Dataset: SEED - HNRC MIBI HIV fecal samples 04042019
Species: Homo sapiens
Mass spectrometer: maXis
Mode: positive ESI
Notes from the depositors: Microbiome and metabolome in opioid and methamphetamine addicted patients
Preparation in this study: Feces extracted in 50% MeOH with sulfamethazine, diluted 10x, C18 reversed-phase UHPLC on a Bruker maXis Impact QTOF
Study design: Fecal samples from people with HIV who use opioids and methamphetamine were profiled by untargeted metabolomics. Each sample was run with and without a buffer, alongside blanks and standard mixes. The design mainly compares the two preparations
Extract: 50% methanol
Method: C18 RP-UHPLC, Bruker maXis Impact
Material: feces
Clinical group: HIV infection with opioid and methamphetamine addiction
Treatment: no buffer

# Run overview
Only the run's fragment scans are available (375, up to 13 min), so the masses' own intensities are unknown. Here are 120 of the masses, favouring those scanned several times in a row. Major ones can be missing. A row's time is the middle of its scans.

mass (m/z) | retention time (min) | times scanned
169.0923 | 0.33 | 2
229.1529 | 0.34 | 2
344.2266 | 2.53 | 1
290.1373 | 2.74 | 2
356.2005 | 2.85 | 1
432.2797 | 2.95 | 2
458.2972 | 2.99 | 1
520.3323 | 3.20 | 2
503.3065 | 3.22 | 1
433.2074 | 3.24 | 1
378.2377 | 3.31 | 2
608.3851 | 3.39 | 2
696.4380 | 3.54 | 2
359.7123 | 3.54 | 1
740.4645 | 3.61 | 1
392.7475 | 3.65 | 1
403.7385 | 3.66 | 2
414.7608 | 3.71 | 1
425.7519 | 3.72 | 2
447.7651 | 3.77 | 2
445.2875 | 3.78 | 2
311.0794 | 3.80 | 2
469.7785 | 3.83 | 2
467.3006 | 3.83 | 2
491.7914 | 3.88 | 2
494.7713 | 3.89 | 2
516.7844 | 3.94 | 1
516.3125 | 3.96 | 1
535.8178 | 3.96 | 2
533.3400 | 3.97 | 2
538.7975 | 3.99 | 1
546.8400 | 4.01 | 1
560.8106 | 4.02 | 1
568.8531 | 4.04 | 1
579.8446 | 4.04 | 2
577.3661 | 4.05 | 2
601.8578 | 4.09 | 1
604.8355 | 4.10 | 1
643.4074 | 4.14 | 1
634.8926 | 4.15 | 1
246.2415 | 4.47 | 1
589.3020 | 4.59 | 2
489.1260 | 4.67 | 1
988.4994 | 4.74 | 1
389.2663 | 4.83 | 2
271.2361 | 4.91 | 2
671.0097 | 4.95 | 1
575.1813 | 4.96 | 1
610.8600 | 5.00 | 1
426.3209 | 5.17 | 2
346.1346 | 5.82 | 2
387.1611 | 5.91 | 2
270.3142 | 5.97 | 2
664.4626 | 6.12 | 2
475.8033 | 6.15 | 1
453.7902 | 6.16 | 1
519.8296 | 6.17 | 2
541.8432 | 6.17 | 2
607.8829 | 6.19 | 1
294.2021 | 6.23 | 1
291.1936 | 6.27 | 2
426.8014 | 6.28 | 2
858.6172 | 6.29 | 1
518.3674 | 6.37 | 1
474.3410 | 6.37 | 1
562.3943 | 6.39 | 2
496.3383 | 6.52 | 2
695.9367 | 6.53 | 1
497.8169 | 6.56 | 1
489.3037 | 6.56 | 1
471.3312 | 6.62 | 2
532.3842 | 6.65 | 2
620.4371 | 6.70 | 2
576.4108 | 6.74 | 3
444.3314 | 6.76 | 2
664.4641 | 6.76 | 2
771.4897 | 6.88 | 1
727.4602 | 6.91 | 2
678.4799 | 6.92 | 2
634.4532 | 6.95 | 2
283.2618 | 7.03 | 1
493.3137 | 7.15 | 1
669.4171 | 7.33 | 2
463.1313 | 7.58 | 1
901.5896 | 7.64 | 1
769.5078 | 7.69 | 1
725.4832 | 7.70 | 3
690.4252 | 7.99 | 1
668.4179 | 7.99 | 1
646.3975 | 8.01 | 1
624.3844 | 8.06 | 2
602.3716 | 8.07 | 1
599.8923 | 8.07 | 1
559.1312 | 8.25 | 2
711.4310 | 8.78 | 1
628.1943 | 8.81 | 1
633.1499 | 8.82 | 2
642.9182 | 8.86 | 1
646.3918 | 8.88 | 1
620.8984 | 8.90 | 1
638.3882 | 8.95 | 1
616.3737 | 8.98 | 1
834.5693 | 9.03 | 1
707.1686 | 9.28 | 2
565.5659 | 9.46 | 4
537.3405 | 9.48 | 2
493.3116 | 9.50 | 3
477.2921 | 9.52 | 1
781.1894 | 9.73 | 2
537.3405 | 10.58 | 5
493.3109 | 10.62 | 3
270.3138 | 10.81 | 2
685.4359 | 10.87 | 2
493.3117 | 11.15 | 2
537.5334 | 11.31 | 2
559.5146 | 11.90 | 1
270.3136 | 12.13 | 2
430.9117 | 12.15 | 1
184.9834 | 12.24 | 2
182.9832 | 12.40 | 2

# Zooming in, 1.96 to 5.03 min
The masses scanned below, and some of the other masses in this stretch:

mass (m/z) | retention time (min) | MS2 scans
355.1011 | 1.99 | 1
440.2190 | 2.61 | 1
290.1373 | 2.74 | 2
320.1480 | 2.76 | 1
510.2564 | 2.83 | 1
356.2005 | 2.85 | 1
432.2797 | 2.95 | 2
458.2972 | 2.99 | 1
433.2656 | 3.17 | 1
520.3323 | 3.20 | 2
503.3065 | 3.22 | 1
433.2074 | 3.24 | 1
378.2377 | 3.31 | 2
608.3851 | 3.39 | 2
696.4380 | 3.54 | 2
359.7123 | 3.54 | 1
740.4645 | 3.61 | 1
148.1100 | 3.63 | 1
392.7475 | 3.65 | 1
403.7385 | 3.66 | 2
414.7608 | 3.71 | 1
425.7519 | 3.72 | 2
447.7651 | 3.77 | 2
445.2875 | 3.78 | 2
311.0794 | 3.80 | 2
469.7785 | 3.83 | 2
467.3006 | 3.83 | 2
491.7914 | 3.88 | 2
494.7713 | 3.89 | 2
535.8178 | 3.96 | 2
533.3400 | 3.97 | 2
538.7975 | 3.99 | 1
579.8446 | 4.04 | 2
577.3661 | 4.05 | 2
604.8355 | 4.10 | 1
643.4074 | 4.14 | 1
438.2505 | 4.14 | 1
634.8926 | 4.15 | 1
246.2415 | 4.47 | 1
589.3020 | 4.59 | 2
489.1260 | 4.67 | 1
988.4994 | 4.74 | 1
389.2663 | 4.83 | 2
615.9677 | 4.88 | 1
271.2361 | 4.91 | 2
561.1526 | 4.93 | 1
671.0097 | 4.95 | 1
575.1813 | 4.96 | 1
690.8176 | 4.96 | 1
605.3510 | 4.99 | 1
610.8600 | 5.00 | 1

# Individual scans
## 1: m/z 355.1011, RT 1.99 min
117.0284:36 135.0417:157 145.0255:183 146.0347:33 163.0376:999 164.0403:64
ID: Likely Chlorogenic Acid, O=C(C=Cc1ccc(O)c(O)c1)OC1CC(O)(C(=O)O)CC(O)C1O (C16H18O9, [M+H]+). Confidence 0.87. Likely class: Cinnamic acids and derivatives.
Structure candidates for C16H18O9 [M+H]+, most likely first:
Chlorogenic Acid, O=C(C=Cc1ccc(O)c(O)c1)OC1CC(O)(C(=O)O)CC(O)C1O: 87%
Cryptochlorogenic acid, O=C(C=Cc1ccc(O)c(O)c1)OC1C(O)CC(O)(C(=O)O)CC1O: 4%
none of these: 9%
Peak assignments:
135.0417 = C8H7O2+
163.0376 = C9H7O3+ caffeoyl acylium

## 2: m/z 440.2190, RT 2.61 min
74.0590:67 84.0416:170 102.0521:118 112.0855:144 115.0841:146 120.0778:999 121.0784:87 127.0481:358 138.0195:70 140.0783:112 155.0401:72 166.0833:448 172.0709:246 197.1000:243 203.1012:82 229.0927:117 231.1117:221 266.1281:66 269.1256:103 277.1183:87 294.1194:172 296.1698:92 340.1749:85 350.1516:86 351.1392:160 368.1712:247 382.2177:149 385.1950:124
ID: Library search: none. No confident formula. Fragments with one fitting formula: 74.0590 C3H8NO+.

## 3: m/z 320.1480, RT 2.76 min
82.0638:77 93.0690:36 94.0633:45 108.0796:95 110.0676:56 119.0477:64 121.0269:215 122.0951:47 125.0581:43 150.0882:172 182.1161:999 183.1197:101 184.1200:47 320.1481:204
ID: Tentatively COC(=O)C1C(OC(=O)c2cccc(O)c2)CC2CCC1N2C or a related isomer (C17H21NO5, [M+H]+). Confidence 0.50. Likely class: Benzene and substituted derivatives.
Structure candidates for C17H21NO5 [M+H]+, most likely first:
COC(=O)C1C(OC(=O)c2cccc(O)c2)CC2CCC1N2C: 33%
COC(=O)C1C(OC(=O)c2ccc(O)cc2)CC2CCC1N2C: 26%
none of these: 41%
Peak assignments:
82.0638 = C5H8N+
94.0633 = C6H8N+
108.0796 = C7H10N+
119.0477 = C8H7O+
121.0269 = C7H5O2+
122.0951 = C8H12N+
125.0581 = C7H9O2+
182.1161 = C10H16NO2+
320.1481 = C17H22NO5+ (precursor)

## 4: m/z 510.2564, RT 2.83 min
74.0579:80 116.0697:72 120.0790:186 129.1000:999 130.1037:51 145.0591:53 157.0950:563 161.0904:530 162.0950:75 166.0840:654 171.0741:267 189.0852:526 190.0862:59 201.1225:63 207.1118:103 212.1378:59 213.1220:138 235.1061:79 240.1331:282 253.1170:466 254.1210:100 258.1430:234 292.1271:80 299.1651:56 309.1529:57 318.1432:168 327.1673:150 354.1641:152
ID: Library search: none. No confident formula. Fragments with one fitting formula: 145.0591 C5H9N2O3+, 120.0790 C8H10N+, 116.0697 C5H10NO2+.

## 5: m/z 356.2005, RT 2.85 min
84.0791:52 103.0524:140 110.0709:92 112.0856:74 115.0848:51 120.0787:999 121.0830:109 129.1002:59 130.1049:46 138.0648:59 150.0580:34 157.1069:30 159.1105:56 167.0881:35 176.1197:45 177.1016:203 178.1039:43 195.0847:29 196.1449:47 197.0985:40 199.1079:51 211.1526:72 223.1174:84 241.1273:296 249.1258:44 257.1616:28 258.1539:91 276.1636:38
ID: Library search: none. No confident formula. Fragments with one fitting formula: 115.0848 C5H11N2O+, 84.0791 C5H10N+.

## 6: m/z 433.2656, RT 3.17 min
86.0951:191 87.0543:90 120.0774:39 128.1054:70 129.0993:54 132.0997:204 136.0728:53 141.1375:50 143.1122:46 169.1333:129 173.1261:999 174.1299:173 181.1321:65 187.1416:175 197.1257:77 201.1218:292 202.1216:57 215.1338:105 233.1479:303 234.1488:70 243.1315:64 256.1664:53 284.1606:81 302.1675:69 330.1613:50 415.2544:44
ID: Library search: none. No confident formula. Fragments with one fitting formula: 87.0543 C3H7N2O+, 86.0951 C5H12N+.

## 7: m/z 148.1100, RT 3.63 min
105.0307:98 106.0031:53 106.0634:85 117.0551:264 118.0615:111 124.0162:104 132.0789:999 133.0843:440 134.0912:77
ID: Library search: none. No confident formula. Fragments with one fitting formula: 132.0789 C9H10N+, 106.0634 C7H8N+.

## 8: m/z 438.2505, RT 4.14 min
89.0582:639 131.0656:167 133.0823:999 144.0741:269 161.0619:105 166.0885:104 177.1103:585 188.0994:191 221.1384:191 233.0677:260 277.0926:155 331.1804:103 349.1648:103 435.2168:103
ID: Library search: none. No confident formula. Fragments with one fitting formula: 144.0741 C5H10N3O2+, 89.0582 C4H9O2+.

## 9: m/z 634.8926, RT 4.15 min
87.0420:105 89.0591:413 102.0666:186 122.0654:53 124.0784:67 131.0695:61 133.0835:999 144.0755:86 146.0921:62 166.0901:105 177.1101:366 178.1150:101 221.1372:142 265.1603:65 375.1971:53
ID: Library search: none. No confident formula. Fragments with one fitting formula: 131.0695 C6H11O3+, 89.0591 C4H9O2+, 87.0420 C4H7O2+.

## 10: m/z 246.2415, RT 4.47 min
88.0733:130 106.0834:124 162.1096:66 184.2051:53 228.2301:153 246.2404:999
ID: Ion C14H32NO2+, likely [M+H]+ of C14H31NO2; structure open.

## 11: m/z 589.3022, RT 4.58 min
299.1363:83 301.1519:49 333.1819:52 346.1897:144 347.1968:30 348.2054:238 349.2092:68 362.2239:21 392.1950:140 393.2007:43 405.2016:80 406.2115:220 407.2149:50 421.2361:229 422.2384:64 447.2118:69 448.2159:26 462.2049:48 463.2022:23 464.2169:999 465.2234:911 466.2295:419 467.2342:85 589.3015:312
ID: Ion C33H41N4O6+, likely [M+H]+ of C33H40N4O6; structure open. Confidence 0.87. Likely class: Tetrapyrroles and derivatives.
Structure candidates for C33H40N4O6 [M+H]+, most likely first:
CC=C1C(=CC2=NC(=Cc3[nH]c(CC4NC(=O)C(CC)=C4C)c(C)c3CCC(=O)O)C(CCC(=O)O)=C2C)NC(=O)C1C (in silico): 13%
none of these: 87%
Peak assignments:
299.1363 = C17H19N2O3+
301.1519 = C17H21N2O3+
333.1819 = C23H25O2+
405.2016 = C26H29O4+
406.2115 = C29H28NO+
447.2118 = C28H31O5+
462.2049 = C31H28NO3+
464.2169 = C31H30NO3+
465.2234 = C28H33O6+
589.3015 = C33H41N4O6+ (precursor)

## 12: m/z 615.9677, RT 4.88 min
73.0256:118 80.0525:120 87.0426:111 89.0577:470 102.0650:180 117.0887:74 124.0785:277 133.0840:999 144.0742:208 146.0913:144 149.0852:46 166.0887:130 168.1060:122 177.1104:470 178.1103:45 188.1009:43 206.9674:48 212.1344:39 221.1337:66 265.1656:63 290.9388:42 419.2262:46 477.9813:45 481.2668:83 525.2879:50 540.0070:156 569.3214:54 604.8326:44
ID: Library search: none. No confident formula. Fragments with one fitting formula: 144.0742 C5H10N3O2+, 89.0577 C4H9O2+, 87.0426 C4H7O2+.

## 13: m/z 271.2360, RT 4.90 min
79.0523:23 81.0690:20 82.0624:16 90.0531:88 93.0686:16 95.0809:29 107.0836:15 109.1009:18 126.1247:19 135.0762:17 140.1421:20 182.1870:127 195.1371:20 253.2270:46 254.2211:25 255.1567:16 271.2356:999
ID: Ion formula probably C15H31N2O2+. A better scan would help confirm this.

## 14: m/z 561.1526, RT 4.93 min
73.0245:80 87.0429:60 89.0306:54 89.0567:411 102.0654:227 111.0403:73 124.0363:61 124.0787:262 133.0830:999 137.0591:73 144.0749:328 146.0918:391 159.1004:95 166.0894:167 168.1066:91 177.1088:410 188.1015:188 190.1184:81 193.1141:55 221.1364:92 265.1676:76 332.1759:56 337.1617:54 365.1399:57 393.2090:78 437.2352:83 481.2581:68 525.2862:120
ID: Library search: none. No confident formula. Fragments with one fitting formula: 159.1004 C8H15O3+, 87.0429 C4H7O2+.

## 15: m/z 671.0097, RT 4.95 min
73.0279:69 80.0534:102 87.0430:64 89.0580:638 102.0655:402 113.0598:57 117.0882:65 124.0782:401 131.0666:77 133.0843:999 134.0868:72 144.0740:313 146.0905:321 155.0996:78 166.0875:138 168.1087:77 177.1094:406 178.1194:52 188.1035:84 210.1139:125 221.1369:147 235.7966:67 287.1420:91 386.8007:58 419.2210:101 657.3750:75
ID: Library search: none. No confident formula. Fragments with one fitting formula: 89.0580 C4H9O2+, 87.0430 C4H7O2+, 73.0279 C3H5O2+.

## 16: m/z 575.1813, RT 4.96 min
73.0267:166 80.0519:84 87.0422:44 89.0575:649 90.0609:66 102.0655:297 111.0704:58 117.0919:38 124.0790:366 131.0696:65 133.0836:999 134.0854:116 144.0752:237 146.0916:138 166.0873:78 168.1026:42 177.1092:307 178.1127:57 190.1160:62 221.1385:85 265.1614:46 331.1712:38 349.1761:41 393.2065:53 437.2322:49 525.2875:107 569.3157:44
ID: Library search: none. No confident formula. Fragments with one fitting formula: 131.0696 C6H11O3+, 73.0267 C3H5O2+.

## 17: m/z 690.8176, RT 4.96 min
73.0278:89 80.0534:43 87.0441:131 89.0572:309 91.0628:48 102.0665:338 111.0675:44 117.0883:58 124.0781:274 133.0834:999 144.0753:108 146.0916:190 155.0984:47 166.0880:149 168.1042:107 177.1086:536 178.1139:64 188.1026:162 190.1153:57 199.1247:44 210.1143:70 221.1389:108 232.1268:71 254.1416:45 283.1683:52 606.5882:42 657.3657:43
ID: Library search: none. No confident formula. Fragments with one fitting formula: 87.0441 C4H7O2+, 73.0278 C3H5O2+.

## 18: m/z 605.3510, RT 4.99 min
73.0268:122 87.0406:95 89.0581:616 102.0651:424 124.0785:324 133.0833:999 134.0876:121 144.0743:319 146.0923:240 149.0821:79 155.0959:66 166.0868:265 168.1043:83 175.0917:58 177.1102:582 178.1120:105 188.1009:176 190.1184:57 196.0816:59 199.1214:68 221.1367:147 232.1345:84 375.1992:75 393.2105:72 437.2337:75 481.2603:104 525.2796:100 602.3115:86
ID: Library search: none. No confident formula. Fragments with one fitting formula: 144.0743 C5H10N3O2+, 89.0581 C4H9O2+, 73.0268 C3H5O2+.

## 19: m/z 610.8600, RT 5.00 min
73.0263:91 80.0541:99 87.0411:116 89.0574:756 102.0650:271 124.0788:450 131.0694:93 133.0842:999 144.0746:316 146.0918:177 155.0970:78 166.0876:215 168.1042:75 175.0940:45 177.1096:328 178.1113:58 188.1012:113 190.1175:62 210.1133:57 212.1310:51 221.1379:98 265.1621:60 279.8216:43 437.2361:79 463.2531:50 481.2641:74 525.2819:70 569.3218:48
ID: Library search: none. No confident formula. Fragments with one fitting formula: 144.0746 C5H10N3O2+, 131.0694 C6H11O3+.

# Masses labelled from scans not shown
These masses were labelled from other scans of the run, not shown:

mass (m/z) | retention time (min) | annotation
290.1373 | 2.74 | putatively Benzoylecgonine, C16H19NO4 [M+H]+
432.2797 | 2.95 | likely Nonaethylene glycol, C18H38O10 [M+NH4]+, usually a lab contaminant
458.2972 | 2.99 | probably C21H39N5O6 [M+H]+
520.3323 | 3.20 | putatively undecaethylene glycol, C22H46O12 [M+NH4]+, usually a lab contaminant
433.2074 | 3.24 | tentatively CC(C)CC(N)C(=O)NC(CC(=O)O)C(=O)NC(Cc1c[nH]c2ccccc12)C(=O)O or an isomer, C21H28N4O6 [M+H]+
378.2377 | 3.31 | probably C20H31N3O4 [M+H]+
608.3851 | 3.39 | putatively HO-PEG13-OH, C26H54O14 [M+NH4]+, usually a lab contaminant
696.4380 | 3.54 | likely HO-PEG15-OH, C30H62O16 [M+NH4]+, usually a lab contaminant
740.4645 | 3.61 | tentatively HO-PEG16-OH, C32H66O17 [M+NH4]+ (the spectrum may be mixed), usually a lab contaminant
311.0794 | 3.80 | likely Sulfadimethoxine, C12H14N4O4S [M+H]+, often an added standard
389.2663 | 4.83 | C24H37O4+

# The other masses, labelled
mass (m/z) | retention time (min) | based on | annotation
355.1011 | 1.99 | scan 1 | likely Chlorogenic Acid, C16H18O9 [M+H]+
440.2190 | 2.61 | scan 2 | unassigned
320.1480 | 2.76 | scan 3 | tentatively COC(=O)C1C(OC(=O)c2cccc(O)c2)CC2CCC1N2C or an isomer, C17H21NO5 [M+H]+
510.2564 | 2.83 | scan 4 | unassigned
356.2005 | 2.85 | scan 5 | unassigned
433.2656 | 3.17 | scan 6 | unassigned
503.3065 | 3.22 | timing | probably [M+H]+ of the molecule that gives 520.3323 (putatively undecaethylene glycol), usually a lab contaminant
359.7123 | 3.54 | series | probably an ethoxylated polymer, one of a series with steps of C2H4O
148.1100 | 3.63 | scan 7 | unassigned
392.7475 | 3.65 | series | probably an ethoxylated polymer, one of a series with steps of C2H4O
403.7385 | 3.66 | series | probably an ethoxylated polymer, one of a series with steps of C2H4O
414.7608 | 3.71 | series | probably an ethoxylated polymer, one of a series with steps of C2H4O
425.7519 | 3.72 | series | probably an ethoxylated polymer, one of a series with steps of C2H4O
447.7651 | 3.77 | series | probably an ethoxylated polymer, one of a series with steps of C2H4O
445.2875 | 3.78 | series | probably an ethoxylated polymer, one of a series with steps of C2H4O
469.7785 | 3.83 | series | probably an ethoxylated polymer, one of a series with steps of C2H4O
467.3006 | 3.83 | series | probably an ethoxylated polymer, one of a series with steps of C2H4O
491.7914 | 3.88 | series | probably an ethoxylated polymer, one of a series with steps of C2H4O
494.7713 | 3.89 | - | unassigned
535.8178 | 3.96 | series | probably an ethoxylated polymer, one of a series with steps of C2H4O
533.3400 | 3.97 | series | probably an ethoxylated polymer, one of a series with steps of C2H4O
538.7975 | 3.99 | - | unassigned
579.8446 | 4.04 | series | probably an ethoxylated polymer, one of a series with steps of C2H4O
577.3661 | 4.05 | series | probably an ethoxylated polymer, one of a series with steps of C2H4O
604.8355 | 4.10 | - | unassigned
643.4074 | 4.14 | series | probably an ethoxylated polymer, one of a series with steps of C2H4O
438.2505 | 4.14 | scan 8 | unassigned
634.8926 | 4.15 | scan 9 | unassigned
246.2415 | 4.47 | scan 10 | probably C14H31NO2 [M+H]+
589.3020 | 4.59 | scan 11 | probably C33H40N4O6 [M+H]+
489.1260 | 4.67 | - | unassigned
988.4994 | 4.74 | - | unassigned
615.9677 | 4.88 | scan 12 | unassigned
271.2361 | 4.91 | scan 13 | tentatively C15H31N2O2+
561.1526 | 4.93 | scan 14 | unassigned
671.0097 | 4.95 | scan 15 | unassigned
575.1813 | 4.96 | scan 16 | unassigned
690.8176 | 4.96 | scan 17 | unassigned
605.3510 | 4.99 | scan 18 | unassigned
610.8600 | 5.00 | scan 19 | unassigned

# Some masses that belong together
- At 3.20 min, 2 masses probably come from one molecule, putatively undecaethylene glycol (C22H46O12), usually a lab contaminant: 520.3323 [M+NH4]+ and 503.3065 [M+H]+.